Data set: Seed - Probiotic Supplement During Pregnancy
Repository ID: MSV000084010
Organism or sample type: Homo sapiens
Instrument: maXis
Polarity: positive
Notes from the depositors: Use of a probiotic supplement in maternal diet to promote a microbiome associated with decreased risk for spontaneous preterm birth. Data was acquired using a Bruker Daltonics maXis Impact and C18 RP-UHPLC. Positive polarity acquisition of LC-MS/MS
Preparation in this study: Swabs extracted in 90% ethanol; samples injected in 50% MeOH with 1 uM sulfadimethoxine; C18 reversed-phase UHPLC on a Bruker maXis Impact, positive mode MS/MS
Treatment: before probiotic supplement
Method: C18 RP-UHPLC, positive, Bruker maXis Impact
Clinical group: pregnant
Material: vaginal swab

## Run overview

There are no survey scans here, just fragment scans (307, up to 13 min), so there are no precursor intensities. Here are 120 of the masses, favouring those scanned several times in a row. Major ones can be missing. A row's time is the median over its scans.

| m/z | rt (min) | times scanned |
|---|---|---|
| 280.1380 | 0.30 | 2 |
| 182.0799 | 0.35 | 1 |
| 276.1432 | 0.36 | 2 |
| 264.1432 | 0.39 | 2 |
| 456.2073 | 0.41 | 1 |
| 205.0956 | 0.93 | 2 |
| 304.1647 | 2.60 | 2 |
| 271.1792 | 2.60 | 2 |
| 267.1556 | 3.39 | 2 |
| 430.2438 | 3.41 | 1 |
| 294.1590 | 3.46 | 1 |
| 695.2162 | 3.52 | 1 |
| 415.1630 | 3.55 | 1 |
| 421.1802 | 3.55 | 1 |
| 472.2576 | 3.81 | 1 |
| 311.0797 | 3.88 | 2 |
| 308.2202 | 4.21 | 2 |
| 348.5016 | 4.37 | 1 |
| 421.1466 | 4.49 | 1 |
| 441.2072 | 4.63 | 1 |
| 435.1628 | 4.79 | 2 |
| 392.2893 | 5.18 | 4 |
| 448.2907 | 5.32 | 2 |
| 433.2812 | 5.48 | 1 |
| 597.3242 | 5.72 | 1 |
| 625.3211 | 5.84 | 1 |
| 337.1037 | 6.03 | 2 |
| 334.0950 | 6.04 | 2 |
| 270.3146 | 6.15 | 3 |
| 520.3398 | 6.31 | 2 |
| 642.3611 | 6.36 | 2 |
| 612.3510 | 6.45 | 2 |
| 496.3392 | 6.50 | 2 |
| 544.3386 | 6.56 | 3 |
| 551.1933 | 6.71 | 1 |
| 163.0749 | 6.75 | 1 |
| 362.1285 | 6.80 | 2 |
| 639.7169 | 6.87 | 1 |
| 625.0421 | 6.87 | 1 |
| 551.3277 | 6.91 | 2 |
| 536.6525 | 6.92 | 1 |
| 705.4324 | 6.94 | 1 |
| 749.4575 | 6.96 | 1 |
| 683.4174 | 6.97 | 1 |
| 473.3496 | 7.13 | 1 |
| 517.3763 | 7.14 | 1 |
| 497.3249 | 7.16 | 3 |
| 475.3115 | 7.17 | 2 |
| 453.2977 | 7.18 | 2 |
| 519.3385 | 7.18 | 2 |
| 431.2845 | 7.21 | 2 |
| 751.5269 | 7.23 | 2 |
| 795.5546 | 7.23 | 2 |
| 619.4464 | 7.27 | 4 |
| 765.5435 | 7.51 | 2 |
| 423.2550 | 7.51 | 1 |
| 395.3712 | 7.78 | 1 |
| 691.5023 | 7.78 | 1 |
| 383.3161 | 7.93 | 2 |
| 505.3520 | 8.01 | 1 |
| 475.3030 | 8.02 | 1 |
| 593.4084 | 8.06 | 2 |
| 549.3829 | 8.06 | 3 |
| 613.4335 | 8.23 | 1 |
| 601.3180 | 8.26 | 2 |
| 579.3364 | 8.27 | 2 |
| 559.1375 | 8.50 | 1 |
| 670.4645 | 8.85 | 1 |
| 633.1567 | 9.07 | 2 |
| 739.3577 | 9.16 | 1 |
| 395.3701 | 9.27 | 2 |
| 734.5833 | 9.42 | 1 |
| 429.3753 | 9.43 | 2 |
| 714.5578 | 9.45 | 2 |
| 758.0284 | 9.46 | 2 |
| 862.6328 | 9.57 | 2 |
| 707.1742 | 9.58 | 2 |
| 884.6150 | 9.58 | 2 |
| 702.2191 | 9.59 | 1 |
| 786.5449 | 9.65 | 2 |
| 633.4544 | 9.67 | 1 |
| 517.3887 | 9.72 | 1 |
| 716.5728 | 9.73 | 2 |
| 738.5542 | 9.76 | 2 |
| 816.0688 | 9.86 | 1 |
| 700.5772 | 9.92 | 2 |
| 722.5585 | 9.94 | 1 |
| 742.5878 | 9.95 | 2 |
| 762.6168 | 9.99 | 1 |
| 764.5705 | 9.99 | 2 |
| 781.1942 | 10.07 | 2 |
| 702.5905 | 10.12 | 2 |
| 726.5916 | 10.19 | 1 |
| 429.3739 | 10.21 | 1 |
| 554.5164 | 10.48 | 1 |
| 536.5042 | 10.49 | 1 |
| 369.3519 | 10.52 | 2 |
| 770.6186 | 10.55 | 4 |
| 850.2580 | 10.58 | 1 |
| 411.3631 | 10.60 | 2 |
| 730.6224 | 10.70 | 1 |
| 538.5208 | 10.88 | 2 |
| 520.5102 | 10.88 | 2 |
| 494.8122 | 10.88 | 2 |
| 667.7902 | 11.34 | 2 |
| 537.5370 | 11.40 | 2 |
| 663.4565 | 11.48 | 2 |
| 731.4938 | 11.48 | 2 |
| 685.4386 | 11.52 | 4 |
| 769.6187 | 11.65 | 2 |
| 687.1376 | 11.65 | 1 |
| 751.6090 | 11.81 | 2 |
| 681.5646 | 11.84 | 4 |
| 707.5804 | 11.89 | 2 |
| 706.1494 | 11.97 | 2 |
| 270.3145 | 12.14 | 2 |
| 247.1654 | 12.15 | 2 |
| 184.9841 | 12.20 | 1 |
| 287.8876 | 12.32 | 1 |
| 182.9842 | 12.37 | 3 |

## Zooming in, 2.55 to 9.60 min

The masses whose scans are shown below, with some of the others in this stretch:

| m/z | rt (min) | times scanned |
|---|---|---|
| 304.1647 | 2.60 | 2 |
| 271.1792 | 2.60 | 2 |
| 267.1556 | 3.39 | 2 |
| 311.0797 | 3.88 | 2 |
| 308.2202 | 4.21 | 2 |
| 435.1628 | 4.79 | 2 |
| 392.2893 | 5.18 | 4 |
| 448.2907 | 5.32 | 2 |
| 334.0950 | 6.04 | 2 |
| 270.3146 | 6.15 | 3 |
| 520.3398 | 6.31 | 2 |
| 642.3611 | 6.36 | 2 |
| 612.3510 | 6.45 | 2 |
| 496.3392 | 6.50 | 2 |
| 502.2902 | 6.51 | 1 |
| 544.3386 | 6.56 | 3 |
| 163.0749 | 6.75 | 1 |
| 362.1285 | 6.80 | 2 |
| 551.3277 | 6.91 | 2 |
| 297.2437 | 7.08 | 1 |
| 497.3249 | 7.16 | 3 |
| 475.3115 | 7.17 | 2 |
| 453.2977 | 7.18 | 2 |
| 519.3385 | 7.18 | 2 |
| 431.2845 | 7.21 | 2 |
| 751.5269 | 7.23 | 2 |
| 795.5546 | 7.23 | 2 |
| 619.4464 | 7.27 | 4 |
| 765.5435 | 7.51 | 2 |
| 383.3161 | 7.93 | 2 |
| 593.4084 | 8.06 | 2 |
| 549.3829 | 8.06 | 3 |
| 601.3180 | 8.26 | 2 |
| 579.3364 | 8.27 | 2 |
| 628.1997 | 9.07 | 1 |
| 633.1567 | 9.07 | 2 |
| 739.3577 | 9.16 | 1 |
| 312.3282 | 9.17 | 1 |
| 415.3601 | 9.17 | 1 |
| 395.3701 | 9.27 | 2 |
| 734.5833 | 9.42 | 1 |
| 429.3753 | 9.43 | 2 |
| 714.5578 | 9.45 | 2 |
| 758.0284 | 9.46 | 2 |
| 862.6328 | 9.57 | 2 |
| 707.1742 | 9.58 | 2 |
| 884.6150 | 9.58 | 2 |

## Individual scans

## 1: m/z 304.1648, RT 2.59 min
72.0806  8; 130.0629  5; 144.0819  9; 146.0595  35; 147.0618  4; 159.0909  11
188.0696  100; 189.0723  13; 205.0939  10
Tentatively Val-trp, CC(C)C(N)C(=O)NC(Cc1c[nH]c2ccccc12)C(=O)O or a related isomer (C16H21N3O3, [M+H]+). (p = 0.62). Likely class: Carboxylic acids and derivatives.
Peak formulas, by exact mass:
- 72.0806 C4H10N+
- 130.0629 C9H8N+
- 146.0595 C9H8NO+
- 159.0909 C10H11N2+
- 188.0696 C11H10NO2+
- 205.0939 C11H13N2O2+

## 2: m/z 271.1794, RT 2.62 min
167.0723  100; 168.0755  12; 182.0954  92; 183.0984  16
Likely Doxylamine, CN(C)CCOC(C)(c1ccccc1)c1ccccn1 (C17H22N2O, [M+H]+). (p = 0.79). Likely class: Benzene and substituted derivatives.
Peak formulas, by exact mass:
- 182.0954 C13H12N+ from *C(C)(c1ccccc1)c1ccccn1
Ranked candidates for C17H22N2O [M+H]+:
- Doxylamine, CN(C)CCOC(C)(c1ccccc1)c1ccccn1, p=79%
- not listed, p=21%

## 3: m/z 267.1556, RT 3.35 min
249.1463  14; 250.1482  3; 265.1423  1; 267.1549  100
Tentatively Brassylic acid, O=C(O)CCCCCCCCCCCC(=O)O or a related isomer (C13H24O4, [M+Na]+). (p = 0.54).
Peak formulas, by exact mass:
- 249.1463 C13H22NaO3+
- 267.1549 precursor
Ranked candidates for C13H24O4 [M+Na]+:
- Brassylic acid, O=C(O)CCCCCCCCCCCC(=O)O, p=41%
- 7-Megastigmene-3,5,6,9-tetraol, CC(O)C=CC1(O)C(C)(C)CC(O)CC1(C)O, p=3%
- not listed, p=56%

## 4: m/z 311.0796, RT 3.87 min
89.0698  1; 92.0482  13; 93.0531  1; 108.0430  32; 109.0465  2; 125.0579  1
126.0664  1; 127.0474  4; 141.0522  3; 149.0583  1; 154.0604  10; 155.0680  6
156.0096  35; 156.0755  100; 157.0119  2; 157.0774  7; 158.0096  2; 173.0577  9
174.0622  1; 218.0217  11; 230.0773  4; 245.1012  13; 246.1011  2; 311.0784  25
Likely Sulfadimethoxine, COc1cc(NS(=O)(=O)c2ccc(N)cc2)nc(OC)n1 (C12H14N4O4S, [M+H]+). (p = 0.79). Likely class: Benzene and substituted derivatives.
Peak formulas, by exact mass:
- 92.0482 C6H6N+ from *c1ccc(N)cc1
- 108.0430 C6H6NO+
- 154.0604 C6H8N3O2+ from *Nc1cc(OC)nc(OC)n1
- 155.0680 C8H11O3+
- 156.0096 C6H6NO2S+ from *S(=O)(=O)c1ccc(N)cc1
- 156.0755 C6H10N3O2+ from *Nc1cc(OC)nc(OC)n1
- 218.0217 C6H8N3O4S+ from *S(=O)(=O)Nc1cc(OC)nc(OC)n1
- 245.1012 C12H13N4O2+
- 311.0784 precursor
Ranked candidates for C12H14N4O4S [M+H]+:
- Sulfadimethoxine, COc1cc(NS(=O)(=O)c2ccc(N)cc2)nc(OC)n1, p=79%
- sulphamoprine, COc1cc(OC)nc(NS(=O)(=O)c2ccc(N)cc2)n1, p=9%
- Sulfadoxine, COc1ncnc(NS(=O)(=O)c2ccc(N)cc2)c1OC, p=5%
- not listed, p=7%

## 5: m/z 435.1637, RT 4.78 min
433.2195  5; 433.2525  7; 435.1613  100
Ion formula probably C20H28NaO9+. This scan alone may not settle the call.

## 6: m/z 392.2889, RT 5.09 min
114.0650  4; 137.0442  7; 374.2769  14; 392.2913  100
Composition C22H38N3O3+; not identified further. This scan alone may not settle the call. (p = 0.96).
Peak formulas, by exact mass:
- 114.0650 C4H8N3O+
- 374.2769 C22H36N3O2+
- 392.2913 precursor
Ranked candidates for C22H37N3O3 [M+H]+:
- CCCCCC1N=C2NC(CCCCCCCO)CC3CCC(=C1C(=O)O)N23 (in silico), p=7%
- not listed, p=93%

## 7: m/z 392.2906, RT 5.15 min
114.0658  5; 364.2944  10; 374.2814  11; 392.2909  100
Ion formula probably C22H38N3O3+. (p = 0.73).
Peak formulas, by exact mass:
- 114.0658 C4H8N3O+
- 364.2944 C21H38N3O2+
- 374.2814 C22H36N3O2+
- 392.2909 precursor

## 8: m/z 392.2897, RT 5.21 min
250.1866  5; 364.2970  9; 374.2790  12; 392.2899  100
Composition C22H38N3O3+; not identified further. This scan alone may not settle the call. (p = 0.92).
Peak formulas, by exact mass:
- 250.1866 C14H24N3O+
- 364.2970 C21H38N3O2+
- 374.2790 C22H36N3O2+
- 392.2899 precursor

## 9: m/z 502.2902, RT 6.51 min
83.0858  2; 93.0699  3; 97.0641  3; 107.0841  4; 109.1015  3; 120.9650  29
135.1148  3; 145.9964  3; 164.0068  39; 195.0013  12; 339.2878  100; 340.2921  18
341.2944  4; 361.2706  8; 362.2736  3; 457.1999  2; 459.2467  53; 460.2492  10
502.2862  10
C23H46NO7P, [M+Na]+: LPE 18:1 or an isomer (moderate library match). Belongs to lysophosphatidylethanolamine.
Peak formulas, by exact mass:
- 83.0858 C6H11+
- 93.0699 C7H9+
- 109.1015 C8H13+
- 145.9964 C2H6NNaO3P+
- 164.0068 C2H8NNaO4P+
- 459.2467 C21H41NaO7P+
- 502.2862 precursor

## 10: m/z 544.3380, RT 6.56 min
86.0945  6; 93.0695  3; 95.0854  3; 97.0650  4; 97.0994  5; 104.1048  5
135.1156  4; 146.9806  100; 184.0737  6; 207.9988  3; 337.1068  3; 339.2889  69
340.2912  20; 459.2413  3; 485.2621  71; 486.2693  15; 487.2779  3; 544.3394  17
Ion C26H52NNaO7P+, likely [M+Na]+ of C26H52NO7P; structure open. (p = 0.97). Likely class: Glycerophospholipids.
Peak formulas, by exact mass:
- 86.0945 C5H12N+
- 97.0994 C7H13+
- 104.1048 C5H14NO+
- 146.9806 C2H5NaO4P+
- 339.2889 C21H39O3+
- 485.2621 C23H43NaO7P+
- 544.3394 precursor

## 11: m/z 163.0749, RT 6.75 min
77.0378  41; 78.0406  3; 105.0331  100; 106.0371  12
Composition C10H11O2+; not identified further. (p = 1.00).
Peak formulas, by exact mass:
- 77.0378 C6H5+
- 105.0331 C7H5O+
Ranked candidates:
- Allyl benzoate, C=CCOC(=O)c1ccccc1 as [M+H]+, p=20%
- Benzoylacetone, CC(=O)CC(=O)c1ccccc1 as [M+H]+, p=11%
- 3-hydroxypropyl benzoate, O=C(OCCCO)c1ccccc1 as [M+H-H2O]+, p=6%
- not listed, p=63%

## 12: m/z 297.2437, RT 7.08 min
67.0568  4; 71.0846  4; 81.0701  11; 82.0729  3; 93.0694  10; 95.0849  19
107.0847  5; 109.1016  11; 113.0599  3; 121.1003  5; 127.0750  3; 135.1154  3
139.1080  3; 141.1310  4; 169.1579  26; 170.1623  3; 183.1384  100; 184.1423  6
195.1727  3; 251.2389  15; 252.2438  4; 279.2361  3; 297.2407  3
Composition C18H33O3+; not identified further. (p = 0.99).
Peak formulas, by exact mass:
- 71.0846 C5H11+
- 81.0701 C6H9+
- 93.0694 C7H9+
- 95.0849 C7H11+
- 107.0847 C8H11+
- 109.1016 C8H13+
- 121.1003 C9H13+
- 169.1579 C11H21O+
- 183.1384 C11H19O2+
- 297.2407 precursor

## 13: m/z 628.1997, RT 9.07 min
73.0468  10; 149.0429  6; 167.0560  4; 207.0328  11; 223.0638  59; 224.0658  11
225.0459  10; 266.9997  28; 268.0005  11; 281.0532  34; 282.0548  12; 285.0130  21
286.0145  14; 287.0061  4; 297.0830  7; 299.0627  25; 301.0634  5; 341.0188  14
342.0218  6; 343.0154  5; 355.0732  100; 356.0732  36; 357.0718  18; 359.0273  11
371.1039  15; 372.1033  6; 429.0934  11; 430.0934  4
Tentative formulas, best first: C24H39NO16P+ 0.14. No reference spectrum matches.

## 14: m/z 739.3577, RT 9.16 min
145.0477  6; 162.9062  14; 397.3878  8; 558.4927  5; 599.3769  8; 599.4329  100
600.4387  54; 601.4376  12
No formula scored well. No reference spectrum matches.

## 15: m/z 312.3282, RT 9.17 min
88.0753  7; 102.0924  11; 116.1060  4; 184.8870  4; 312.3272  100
Ion C20H42NO+, likely [M+H]+ of C20H41NO; structure open. (p = 0.79).
Peak formulas, by exact mass:
- 88.0753 C4H10NO+
- 102.0924 C5H12NO+
- 116.1060 C6H14NO+
- 312.3272 precursor
Ranked candidates for C20H41NO [M+H]+:
- N-methylnonadecanamide, CCCCCCCCCCCCCCCCCCC(=O)NC, p=7%
- N-ethyloctadecanamide, CCCCCCCCCCCCCCCCCC(=O)NCC, p=5%
- 4-hexadecylmorpholine, CCCCCCCCCCCCCCCCN1CCOCC1, p=5%
- Icosanamide, CCCCCCCCCCCCCCCCCCCC(N)=O, p=4%
- N-hexadecylbutanamide, CCCCCCCCCCCCCCCCNC(=O)CCC, p=3%
- not listed, p=76%

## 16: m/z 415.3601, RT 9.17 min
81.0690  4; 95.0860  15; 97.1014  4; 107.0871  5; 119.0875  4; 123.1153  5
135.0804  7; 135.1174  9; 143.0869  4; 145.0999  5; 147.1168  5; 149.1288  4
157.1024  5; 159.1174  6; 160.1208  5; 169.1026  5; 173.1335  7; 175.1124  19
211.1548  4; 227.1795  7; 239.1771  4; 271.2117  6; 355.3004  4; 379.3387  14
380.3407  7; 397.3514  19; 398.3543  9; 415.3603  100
Precursor loses 2 H2O to 379.3387. Small ions: 135.1174 C10H15+, 97.1014 C7H13+, 95.0860 C7H11+. No formula scored well. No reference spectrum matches.

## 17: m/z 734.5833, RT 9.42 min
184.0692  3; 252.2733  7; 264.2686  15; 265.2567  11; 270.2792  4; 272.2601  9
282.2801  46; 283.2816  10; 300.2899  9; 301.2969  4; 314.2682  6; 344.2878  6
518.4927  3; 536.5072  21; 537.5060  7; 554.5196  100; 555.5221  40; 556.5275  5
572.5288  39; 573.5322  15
Tentative: HexCer 34:0;O4 (C40H79NO10, [M+H]+). Only the total of carbons and double bonds is known. Compound class: hexosylceramide.
Peak formulas, by exact mass:
- 264.2686 C18H34N+
- 270.2792 C17H36NO+
- 282.2801 C18H36NO+
- 300.2899 C18H38NO2+
- 554.5196 C38H68NO+
- 572.5288 C38H70NO2+

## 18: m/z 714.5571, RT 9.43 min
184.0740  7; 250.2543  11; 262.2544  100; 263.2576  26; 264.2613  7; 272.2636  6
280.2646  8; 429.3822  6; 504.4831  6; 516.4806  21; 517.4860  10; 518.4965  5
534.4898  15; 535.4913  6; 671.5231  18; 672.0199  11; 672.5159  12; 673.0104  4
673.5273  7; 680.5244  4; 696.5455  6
Ion formula probably C40H76NO9+. This scan alone may not settle the call.

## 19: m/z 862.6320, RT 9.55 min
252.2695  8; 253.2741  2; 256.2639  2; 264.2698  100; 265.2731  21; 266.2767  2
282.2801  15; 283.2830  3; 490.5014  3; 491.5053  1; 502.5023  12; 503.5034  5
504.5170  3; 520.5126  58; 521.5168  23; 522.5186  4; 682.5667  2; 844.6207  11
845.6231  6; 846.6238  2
Hex2Cer 18:1;O2/16:0, C46H87NO13, [M+H]+ (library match). Double-bond positions are not determined. Class: dihexosylceramide.
Peak formulas, by exact mass:
- 252.2695 C17H34N+
- 256.2639 C16H34NO+
- 282.2801 C18H36NO+
- 682.5667 C44H76NO4+

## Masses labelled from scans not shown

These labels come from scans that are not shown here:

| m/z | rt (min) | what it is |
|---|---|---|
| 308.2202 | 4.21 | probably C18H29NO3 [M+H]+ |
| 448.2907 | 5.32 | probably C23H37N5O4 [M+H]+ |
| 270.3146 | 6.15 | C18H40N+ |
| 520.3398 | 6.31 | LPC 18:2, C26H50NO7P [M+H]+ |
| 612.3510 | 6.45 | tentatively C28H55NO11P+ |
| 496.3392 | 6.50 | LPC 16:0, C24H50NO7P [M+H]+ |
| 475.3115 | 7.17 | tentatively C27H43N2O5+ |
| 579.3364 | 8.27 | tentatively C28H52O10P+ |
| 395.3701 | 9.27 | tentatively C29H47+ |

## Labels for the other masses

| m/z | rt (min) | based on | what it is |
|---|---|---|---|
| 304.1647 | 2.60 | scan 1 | tentatively Val-trp or an isomer, C16H21N3O3 [M+H]+ |
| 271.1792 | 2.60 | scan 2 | likely Doxylamine, C17H22N2O [M+H]+ |
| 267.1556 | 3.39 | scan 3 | tentatively Brassylic acid or an isomer, C13H24O4 [M+Na]+, usually a lab contaminant |
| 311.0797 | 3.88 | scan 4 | likely Sulfadimethoxine, C12H14N4O4S [M+H]+, often an added standard |
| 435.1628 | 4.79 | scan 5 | tentatively C20H28NaO9+ |
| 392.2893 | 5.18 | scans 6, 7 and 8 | probably C22H38N3O3+ |
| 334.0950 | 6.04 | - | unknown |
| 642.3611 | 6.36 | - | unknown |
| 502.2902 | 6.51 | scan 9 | tentatively LPE 18:1 or an isomer, C23H46NO7P [M+Na]+ |
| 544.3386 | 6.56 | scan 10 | probably C26H52NO7P [M+Na]+ |
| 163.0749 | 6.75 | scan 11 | C10H11O2+ |
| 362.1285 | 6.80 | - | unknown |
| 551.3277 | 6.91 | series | probably an ethoxylated polymer, one of a series with steps of C2H4O |
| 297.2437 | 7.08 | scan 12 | C18H33O3+ |
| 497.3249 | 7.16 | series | probably an ethoxylated polymer, one of a series with steps of C2H4O |
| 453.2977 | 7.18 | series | probably an ethoxylated polymer, one of a series with steps of C2H4O |
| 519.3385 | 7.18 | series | probably an ethoxylated polymer, one of a series with steps of C2H4O |
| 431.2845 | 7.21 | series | probably an ethoxylated polymer, one of a series with steps of C2H4O |
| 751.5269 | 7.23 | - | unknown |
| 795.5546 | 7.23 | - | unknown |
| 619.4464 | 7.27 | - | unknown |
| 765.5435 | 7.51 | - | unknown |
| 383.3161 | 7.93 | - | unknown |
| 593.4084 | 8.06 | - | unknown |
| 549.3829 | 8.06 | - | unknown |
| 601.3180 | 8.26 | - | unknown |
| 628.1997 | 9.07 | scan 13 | unknown |
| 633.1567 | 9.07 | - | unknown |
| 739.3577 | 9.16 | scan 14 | unknown |
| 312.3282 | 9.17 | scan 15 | probably C20H41NO [M+H]+ |
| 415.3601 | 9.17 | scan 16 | unknown |
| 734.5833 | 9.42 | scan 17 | tentatively HexCer 34:0;O4 or an isomer, C40H79NO10 [M+H]+ |
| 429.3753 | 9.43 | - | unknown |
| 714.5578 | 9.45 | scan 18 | tentatively C40H76NO9+ |
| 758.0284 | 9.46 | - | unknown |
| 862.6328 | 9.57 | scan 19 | putatively Hex2Cer 18:1;O2/16:0, C46H87NO13 [M+H]+ |
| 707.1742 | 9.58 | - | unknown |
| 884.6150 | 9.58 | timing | probably [M+Na]+ of the molecule that gives 862.6328 (putatively Hex2Cer 18:1;O2/16:0) |

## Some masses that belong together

- At 9.57 min, 2 masses probably come from one molecule, putatively Hex2Cer 18:1;O2/16:0 (C46H87NO13): 862.6328 [M+H]+ and 884.6150 [M+Na]+.